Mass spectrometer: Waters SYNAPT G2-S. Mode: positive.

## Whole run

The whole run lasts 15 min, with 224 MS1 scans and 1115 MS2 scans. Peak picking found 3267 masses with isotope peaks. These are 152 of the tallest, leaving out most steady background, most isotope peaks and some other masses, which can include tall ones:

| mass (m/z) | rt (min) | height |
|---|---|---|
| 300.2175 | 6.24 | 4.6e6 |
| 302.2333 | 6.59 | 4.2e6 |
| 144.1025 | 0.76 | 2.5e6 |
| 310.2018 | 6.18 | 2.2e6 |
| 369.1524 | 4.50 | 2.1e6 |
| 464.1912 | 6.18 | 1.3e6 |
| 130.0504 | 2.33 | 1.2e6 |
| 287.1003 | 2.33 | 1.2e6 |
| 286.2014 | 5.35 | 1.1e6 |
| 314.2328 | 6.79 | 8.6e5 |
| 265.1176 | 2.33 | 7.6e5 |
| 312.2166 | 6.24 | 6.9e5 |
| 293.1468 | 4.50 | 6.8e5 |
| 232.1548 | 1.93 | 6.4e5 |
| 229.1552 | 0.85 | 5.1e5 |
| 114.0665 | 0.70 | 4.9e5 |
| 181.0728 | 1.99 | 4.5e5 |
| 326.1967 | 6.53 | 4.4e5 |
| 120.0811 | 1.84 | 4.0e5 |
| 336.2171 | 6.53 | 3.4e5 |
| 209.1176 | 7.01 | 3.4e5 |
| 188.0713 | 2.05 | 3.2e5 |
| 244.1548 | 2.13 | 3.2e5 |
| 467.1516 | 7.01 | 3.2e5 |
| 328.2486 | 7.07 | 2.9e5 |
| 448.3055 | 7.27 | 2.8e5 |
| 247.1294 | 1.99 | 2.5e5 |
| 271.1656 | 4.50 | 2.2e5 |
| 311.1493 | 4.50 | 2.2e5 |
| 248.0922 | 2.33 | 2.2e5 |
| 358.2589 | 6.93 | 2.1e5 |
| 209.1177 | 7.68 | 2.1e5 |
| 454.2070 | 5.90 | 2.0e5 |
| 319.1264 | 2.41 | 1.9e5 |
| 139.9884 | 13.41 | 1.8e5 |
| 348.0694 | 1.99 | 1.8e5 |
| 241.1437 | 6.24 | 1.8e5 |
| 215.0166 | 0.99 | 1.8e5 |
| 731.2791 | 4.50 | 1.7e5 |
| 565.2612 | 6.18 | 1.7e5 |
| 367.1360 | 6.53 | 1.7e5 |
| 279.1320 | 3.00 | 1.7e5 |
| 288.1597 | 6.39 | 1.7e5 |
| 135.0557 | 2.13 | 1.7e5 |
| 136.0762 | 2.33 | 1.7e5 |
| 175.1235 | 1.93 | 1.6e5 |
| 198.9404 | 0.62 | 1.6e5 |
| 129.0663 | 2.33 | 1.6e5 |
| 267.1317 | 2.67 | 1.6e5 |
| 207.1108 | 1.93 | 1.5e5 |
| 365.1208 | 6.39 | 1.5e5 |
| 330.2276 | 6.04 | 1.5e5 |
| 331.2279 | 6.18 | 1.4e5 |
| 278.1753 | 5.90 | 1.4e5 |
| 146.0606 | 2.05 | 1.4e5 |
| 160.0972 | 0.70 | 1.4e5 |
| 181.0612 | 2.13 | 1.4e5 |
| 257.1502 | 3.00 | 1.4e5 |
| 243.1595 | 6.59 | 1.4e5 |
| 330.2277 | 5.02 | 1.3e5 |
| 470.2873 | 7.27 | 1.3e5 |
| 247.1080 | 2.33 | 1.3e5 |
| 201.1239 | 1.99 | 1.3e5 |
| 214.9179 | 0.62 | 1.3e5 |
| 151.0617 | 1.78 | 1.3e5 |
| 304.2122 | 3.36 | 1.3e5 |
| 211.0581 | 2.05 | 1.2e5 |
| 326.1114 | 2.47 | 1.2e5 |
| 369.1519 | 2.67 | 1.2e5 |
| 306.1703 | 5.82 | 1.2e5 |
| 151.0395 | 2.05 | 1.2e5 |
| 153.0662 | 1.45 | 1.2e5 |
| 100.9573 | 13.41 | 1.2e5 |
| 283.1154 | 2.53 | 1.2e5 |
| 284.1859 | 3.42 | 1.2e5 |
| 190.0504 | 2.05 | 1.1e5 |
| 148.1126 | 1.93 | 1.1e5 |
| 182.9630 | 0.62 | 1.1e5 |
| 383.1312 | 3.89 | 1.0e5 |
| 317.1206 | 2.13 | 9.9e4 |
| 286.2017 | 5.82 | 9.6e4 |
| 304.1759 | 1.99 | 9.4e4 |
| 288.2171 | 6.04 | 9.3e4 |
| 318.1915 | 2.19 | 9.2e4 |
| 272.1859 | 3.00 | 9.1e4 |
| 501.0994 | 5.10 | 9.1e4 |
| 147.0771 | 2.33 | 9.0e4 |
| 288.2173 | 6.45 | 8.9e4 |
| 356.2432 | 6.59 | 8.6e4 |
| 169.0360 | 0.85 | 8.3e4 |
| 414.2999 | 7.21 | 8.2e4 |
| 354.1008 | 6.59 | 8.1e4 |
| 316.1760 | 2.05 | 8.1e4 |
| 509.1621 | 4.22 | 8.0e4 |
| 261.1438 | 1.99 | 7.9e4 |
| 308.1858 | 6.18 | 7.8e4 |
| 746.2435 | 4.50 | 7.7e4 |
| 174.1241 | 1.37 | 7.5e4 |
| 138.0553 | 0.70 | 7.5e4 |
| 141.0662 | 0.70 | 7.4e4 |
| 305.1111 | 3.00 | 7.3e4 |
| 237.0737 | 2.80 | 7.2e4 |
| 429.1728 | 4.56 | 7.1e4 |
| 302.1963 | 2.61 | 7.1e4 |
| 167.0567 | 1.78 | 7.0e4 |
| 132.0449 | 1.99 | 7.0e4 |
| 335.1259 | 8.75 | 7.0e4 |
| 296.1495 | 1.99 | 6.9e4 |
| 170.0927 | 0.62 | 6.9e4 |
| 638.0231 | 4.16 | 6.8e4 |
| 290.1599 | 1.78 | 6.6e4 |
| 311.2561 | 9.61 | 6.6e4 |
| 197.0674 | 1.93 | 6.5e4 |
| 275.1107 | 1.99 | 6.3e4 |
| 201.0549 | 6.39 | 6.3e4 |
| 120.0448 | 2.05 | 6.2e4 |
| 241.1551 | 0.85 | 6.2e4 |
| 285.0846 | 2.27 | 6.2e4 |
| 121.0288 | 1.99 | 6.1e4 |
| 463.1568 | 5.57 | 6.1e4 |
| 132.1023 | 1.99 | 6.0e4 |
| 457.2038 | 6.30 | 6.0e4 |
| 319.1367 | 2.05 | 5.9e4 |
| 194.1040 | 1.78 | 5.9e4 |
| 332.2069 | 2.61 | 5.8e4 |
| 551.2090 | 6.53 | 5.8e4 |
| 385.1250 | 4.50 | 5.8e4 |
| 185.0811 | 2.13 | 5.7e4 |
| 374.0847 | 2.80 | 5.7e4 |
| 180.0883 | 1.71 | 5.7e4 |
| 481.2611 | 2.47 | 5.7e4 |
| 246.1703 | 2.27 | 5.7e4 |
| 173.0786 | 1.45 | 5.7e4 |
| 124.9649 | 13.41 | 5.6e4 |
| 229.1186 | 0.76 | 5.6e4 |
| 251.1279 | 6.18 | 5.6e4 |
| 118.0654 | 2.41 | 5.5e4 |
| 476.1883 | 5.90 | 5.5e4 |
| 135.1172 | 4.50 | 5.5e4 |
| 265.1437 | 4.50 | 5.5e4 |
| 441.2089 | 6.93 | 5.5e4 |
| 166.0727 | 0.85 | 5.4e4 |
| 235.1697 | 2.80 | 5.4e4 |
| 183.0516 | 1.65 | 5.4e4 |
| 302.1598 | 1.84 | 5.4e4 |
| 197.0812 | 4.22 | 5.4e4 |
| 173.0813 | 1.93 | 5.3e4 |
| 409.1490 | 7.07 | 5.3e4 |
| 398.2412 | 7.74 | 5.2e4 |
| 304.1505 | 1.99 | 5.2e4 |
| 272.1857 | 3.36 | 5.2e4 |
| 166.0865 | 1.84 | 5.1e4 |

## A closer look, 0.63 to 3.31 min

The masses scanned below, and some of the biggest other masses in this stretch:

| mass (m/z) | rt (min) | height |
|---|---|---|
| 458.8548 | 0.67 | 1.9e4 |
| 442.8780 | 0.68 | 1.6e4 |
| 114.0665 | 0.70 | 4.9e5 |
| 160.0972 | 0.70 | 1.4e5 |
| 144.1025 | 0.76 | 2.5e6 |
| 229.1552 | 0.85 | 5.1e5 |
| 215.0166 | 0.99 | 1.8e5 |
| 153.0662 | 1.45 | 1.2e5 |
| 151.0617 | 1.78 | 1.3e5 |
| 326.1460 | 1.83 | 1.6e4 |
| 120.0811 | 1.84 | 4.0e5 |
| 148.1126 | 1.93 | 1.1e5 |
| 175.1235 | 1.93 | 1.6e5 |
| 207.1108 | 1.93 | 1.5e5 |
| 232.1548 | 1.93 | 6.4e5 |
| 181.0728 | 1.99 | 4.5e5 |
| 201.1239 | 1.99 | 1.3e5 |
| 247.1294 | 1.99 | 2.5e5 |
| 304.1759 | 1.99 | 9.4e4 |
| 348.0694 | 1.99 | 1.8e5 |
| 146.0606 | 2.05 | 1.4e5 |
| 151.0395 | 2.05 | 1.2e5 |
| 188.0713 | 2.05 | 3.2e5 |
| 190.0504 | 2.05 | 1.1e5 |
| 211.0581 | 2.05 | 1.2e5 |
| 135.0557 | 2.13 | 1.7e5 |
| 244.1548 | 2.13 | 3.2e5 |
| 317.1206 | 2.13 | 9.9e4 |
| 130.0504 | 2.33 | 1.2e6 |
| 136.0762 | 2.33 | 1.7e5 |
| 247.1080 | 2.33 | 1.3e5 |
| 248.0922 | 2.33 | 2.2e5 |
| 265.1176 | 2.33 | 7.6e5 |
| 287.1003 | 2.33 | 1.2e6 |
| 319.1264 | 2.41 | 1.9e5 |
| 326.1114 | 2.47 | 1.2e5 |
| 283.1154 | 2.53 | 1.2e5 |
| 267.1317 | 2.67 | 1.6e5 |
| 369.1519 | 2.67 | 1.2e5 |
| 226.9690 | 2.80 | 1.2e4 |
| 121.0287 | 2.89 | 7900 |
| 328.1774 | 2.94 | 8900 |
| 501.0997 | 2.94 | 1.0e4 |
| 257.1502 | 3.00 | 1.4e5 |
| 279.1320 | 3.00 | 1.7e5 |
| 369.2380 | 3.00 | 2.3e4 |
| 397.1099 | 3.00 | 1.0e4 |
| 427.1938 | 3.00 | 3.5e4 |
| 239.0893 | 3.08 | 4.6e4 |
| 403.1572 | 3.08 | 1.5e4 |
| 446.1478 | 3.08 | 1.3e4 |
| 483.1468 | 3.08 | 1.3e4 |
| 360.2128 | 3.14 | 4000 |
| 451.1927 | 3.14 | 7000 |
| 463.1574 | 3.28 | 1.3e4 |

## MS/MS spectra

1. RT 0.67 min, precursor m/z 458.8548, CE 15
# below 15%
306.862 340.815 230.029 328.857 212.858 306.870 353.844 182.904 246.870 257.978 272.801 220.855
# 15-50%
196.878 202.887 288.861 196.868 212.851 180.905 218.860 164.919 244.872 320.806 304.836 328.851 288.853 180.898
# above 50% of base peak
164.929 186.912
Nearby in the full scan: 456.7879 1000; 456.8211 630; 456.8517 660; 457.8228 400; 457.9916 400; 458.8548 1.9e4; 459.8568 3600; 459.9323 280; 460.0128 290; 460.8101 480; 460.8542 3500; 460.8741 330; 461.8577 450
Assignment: Likely inorganic or metal-containing ion. This scan alone may not settle the call. Estimated probability 0.78.

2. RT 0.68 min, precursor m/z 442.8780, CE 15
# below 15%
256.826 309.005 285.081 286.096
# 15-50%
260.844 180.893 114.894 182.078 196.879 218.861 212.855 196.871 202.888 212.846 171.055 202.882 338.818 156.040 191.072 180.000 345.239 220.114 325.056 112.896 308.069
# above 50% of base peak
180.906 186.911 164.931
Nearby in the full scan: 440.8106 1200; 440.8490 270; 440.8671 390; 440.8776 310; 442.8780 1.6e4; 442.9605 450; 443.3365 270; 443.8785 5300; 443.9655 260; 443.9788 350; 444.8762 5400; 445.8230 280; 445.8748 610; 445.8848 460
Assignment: Likely inorganic or metal-containing ion. This scan alone may not settle the call. Estimated probability 0.78.

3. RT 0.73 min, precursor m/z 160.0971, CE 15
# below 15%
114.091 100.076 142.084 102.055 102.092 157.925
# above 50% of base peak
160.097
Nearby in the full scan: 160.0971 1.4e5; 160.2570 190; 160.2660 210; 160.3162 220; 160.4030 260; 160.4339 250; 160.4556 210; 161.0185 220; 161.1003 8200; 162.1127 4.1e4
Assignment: Ion C7H14NO3+, likely [M+H]+ of C7H13NO3; structure open. This scan alone may not settle the call. Estimated probability 0.79.
Peak formulas, by exact mass: 100.076 = C5H10NO+ loss of C2H4O2; 102.055 = C4H8NO2+ loss of C3H6O; 102.092 = C5H12NO+ loss of C2H2O2; 114.091 = C6H12NO+ loss of CH2O2; 160.097 = C7H14NO3+ (precursor)

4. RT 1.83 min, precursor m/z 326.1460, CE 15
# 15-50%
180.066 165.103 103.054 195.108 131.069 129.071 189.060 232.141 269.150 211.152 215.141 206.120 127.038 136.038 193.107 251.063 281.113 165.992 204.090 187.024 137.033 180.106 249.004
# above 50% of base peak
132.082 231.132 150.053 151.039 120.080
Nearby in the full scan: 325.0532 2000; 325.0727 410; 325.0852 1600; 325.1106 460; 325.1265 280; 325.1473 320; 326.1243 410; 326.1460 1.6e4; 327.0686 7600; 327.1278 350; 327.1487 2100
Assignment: No formula scored well. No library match.

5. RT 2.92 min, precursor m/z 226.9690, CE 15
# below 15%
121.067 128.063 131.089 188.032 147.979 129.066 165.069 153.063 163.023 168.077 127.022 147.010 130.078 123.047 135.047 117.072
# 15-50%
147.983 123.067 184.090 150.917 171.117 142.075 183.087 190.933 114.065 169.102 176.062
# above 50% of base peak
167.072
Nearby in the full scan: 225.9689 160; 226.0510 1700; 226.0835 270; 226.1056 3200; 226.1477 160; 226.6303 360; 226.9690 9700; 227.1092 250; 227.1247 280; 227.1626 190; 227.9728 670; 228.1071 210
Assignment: No formula scored well. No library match.

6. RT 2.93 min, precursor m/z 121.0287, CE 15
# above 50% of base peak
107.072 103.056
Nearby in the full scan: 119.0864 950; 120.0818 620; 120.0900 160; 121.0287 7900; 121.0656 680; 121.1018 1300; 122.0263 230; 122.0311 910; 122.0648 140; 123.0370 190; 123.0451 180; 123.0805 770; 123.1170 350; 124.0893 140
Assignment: Ion formula probably C7H5O2+. Possibly formed in the source. Much of the strong signal is not assigned to this ion.

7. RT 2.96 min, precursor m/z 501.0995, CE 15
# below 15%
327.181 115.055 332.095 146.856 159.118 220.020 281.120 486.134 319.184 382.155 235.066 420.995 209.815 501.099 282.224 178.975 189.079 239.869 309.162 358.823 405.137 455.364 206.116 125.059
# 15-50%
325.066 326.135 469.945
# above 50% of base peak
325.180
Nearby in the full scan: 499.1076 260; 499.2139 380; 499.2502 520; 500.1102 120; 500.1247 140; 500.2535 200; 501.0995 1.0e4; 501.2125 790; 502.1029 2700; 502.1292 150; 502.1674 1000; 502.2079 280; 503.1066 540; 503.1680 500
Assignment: Ion formula probably C22H22NaO12+. Much of the strong signal is not assigned to this ion.

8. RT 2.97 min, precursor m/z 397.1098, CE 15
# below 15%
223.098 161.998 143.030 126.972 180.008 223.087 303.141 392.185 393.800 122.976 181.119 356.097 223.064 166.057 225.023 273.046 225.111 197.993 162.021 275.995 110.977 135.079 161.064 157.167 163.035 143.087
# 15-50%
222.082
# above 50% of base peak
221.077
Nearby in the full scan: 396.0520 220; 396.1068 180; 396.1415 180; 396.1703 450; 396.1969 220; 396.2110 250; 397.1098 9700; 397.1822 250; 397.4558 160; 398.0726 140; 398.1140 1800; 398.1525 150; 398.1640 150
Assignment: Ion formula probably C16H22NaO10+. This spectrum alone may not be enough to confirm it. Estimated probability 0.69.
Peak formulas, by exact mass: 221.077 = C10H14NaO4+; 223.098 = C12H15O4+

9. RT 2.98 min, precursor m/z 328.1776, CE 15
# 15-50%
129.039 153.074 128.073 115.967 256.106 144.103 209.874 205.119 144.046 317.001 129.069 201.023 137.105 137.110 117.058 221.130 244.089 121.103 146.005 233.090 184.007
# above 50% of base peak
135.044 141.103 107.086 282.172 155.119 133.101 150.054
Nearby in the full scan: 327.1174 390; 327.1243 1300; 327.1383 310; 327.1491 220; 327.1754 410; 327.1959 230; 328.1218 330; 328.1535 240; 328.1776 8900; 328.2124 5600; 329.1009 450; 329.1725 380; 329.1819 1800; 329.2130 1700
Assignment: Losses from the precursor: CH2O2 to 282.172. Fragments with one fitting formula: 155.119 C8H15N2O+, 141.103 C7H13N2O+, 133.101 C10H13+, 107.086 C8H11+. No formula scored well. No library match.

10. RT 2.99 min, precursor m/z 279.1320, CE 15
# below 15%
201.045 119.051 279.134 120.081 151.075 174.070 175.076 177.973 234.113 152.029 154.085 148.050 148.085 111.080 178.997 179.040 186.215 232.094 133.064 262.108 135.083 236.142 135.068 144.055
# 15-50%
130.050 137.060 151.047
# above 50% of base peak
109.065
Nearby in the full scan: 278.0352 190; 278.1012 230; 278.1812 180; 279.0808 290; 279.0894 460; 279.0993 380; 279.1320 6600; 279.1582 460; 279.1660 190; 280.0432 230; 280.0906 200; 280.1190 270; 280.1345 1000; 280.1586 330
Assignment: Ion C12H20N2NaO4+, likely [M+Na]+ of C12H20N2O4; structure open. Estimated probability 0.74. Likely class: Carboxylic acids and derivatives. This ion alone may not settle the call.
Peak formulas, by exact mass: 109.065 = C7H9O+; 120.081 = C8H10N+; 130.050 = C5H8NO3+; 137.060 = C8H9O2+; 151.047 = C5H8N2NaO2+; 151.075 = C9H11O2+; 175.076 = C11H11O2+; 279.134 = C12H20N2NaO4+ (precursor)

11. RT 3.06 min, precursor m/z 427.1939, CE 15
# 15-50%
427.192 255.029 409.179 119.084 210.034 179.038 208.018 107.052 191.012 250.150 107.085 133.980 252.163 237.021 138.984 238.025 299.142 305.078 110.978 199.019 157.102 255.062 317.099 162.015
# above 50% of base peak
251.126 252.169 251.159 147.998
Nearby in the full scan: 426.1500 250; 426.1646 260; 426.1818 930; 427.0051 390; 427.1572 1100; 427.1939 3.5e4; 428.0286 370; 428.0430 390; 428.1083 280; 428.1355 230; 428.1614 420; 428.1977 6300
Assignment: The ion is C19H32NaO9+. This scan alone may not settle the call.

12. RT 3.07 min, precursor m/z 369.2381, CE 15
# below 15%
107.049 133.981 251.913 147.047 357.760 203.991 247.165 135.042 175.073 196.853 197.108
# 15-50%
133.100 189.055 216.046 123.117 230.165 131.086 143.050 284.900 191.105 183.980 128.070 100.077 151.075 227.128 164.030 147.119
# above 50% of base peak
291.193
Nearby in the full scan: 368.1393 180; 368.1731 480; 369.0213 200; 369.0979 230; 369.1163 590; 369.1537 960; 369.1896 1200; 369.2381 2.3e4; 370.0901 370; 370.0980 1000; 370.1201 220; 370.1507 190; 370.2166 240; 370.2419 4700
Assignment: Ion formula probably C19H33N2O5+. This scan alone may not settle the call. Estimated probability 0.88.
Peak formulas, by exact mass: 100.077 = C5H10NO+; 107.049 = C7H7O+; 123.117 = C9H15+; 128.070 = C6H10NO2+; 131.086 = C10H11+; 133.100 = C10H13+; 143.050 = C10H7O+; 151.075 = C9H11O2+; 175.073 = C6H11N2O4+; 189.055 = C11H9O3+; 191.105 = C12H15O2+; 197.108 = C13H13N2+; 227.128 = C12H19O4+; 247.165 = C11H23N2O4+; 291.193 = C13H27N2O5+ loss of C6H6

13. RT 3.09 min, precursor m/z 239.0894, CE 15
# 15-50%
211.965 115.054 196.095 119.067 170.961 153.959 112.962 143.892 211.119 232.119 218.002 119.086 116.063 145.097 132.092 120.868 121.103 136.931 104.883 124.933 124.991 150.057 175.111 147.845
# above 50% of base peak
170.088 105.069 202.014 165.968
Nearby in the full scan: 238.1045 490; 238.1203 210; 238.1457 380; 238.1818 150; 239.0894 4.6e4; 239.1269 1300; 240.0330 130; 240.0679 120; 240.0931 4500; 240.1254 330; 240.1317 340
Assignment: Fragments with one fitting formula: 115.054 C9H7+. No formula scored well. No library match.

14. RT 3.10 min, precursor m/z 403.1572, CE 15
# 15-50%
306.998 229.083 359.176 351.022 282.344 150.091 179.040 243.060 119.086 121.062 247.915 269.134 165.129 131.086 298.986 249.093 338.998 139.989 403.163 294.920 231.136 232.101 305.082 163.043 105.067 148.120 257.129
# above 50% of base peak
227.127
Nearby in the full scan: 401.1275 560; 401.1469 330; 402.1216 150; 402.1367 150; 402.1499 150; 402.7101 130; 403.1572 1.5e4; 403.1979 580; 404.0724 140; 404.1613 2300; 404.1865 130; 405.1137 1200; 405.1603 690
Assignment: Losses from the precursor: C6H8O6 to 227.127. Fragments with one fitting formula: 165.129 C11H17O+, 131.086 C10H11+, 119.086 C9H11+. No formula scored well. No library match.

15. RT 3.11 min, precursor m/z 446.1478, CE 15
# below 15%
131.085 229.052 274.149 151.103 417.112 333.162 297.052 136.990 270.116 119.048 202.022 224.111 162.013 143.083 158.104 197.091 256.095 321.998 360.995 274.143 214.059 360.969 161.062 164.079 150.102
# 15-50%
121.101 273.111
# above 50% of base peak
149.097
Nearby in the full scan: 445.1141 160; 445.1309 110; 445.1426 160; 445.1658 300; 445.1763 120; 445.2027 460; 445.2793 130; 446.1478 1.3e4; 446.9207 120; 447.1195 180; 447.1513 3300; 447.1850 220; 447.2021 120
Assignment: Fragments with one fitting formula: 149.097 C10H13O+. No formula scored well. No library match.

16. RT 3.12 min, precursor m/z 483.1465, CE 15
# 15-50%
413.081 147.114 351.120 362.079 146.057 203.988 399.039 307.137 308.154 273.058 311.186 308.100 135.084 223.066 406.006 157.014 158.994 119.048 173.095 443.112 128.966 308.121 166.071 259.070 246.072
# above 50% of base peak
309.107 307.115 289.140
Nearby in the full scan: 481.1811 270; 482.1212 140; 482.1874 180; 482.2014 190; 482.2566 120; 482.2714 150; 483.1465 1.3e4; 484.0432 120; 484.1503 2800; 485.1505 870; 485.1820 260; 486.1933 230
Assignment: Ion formula probably C20H28NaO12+. This scan alone may not settle the call. Estimated probability 0.75.
Peak formulas, by exact mass: 119.048 = C6H8NaO+; 157.014 = C6H5O5+; 273.058 = C9H14NaO8+; 289.140 = C15H22NaO4+; 307.115 = C14H20NaO6+

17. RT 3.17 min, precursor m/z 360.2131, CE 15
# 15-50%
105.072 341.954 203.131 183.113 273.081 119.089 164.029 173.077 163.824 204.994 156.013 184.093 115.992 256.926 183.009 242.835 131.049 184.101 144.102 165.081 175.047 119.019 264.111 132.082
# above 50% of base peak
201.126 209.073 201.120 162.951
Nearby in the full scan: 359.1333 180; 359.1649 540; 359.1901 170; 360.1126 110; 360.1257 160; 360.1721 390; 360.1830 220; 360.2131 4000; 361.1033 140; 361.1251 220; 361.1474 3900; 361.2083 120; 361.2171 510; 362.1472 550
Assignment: Ion formula probably C16H30N3O6+. This spectrum alone may not be enough to confirm it. Much of the strong signal is not assigned to this ion.

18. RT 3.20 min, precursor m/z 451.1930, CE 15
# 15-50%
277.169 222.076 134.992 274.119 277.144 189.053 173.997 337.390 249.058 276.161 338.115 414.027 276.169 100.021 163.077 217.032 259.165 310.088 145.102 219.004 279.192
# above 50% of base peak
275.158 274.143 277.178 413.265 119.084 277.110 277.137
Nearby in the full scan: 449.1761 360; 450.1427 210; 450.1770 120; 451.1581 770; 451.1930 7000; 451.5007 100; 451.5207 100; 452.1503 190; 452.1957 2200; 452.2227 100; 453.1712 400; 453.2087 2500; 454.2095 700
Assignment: Ion formula probably C21H32NaO9+. This spectrum alone may not be enough to confirm it.

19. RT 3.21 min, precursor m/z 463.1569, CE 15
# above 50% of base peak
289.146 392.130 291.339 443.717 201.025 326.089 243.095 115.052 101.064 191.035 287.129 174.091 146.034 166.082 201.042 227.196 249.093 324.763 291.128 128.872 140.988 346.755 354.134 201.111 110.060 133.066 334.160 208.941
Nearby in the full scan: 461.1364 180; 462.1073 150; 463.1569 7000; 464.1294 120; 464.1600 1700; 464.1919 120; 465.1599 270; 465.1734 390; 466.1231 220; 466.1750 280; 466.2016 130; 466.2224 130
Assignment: The ion is C21H28NaO10+. This scan alone may not settle the call.

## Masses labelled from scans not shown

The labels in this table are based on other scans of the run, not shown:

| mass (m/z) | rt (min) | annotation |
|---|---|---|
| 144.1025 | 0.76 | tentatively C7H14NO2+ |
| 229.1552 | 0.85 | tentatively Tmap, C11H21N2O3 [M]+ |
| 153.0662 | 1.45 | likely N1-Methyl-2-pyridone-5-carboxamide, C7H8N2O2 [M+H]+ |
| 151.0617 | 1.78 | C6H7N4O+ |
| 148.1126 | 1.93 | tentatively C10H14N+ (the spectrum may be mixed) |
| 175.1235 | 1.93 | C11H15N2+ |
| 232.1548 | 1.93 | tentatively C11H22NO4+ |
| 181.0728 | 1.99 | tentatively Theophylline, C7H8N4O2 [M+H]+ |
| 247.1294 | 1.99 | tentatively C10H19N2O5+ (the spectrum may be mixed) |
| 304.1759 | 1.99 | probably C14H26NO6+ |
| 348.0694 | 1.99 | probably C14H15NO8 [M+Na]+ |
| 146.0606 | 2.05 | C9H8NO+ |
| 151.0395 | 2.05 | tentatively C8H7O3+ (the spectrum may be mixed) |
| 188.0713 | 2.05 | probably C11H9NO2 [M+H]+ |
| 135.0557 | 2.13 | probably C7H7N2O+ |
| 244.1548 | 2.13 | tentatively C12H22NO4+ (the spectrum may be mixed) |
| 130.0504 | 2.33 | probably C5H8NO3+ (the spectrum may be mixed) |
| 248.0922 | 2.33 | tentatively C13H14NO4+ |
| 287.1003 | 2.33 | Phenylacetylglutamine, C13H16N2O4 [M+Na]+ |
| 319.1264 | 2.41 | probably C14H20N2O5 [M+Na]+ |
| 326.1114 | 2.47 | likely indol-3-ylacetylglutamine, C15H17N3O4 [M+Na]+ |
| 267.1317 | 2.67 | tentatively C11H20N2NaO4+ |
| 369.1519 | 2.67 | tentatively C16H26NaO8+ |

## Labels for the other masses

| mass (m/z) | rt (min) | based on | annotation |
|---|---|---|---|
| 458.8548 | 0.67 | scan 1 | probably an inorganic or metal-containing ion |
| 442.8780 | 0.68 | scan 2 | probably an inorganic or metal-containing ion |
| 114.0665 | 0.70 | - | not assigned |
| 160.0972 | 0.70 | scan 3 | probably C7H13NO3 [M+H]+ |
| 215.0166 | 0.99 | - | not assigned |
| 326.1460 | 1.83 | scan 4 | not assigned |
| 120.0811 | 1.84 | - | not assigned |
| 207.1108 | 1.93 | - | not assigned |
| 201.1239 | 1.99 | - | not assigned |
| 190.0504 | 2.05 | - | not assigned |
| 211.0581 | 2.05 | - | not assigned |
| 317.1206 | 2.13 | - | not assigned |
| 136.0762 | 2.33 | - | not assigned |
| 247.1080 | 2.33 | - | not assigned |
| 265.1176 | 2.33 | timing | probably [M+H]+ of the molecule that gives 287.1003 (Phenylacetylglutamine) |
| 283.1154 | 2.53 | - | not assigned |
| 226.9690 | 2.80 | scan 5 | not assigned |
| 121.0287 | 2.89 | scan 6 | tentatively C7H5O2+ (the spectrum may be mixed) |
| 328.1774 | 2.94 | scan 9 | not assigned |
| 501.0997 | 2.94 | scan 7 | tentatively C22H22NaO12+ (the spectrum may be mixed) |
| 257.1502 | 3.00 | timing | probably [M+H]+ of the molecule that gives 279.1320 (C12H20N2O4) |
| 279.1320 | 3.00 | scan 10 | probably C12H20N2O4 [M+Na]+ |
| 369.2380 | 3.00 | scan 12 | tentatively C19H33N2O5+ |
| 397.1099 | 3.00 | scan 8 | tentatively C16H22NaO10+ |
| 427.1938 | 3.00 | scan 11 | probably C19H32NaO9+ |
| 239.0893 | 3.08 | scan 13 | not assigned |
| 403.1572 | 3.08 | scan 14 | not assigned |
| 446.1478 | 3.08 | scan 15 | not assigned |
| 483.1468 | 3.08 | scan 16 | tentatively C20H28NaO12+ |
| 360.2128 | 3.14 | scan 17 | tentatively C16H30N3O6+ (the spectrum may be mixed) |
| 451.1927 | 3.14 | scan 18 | tentatively C21H32NaO9+ |
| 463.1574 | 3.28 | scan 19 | probably C21H28NaO10+ |

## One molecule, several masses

- At 2.33 min, 2 masses probably come from one molecule, Phenylacetylglutamine (C13H16N2O4): 287.1003 [M+Na]+ and 265.1176 [M+H]+.
- At 3.00 min, 2 masses probably come from one molecule, C12H20N2O4: 279.1320 [M+Na]+ and 257.1502 [M+H]+.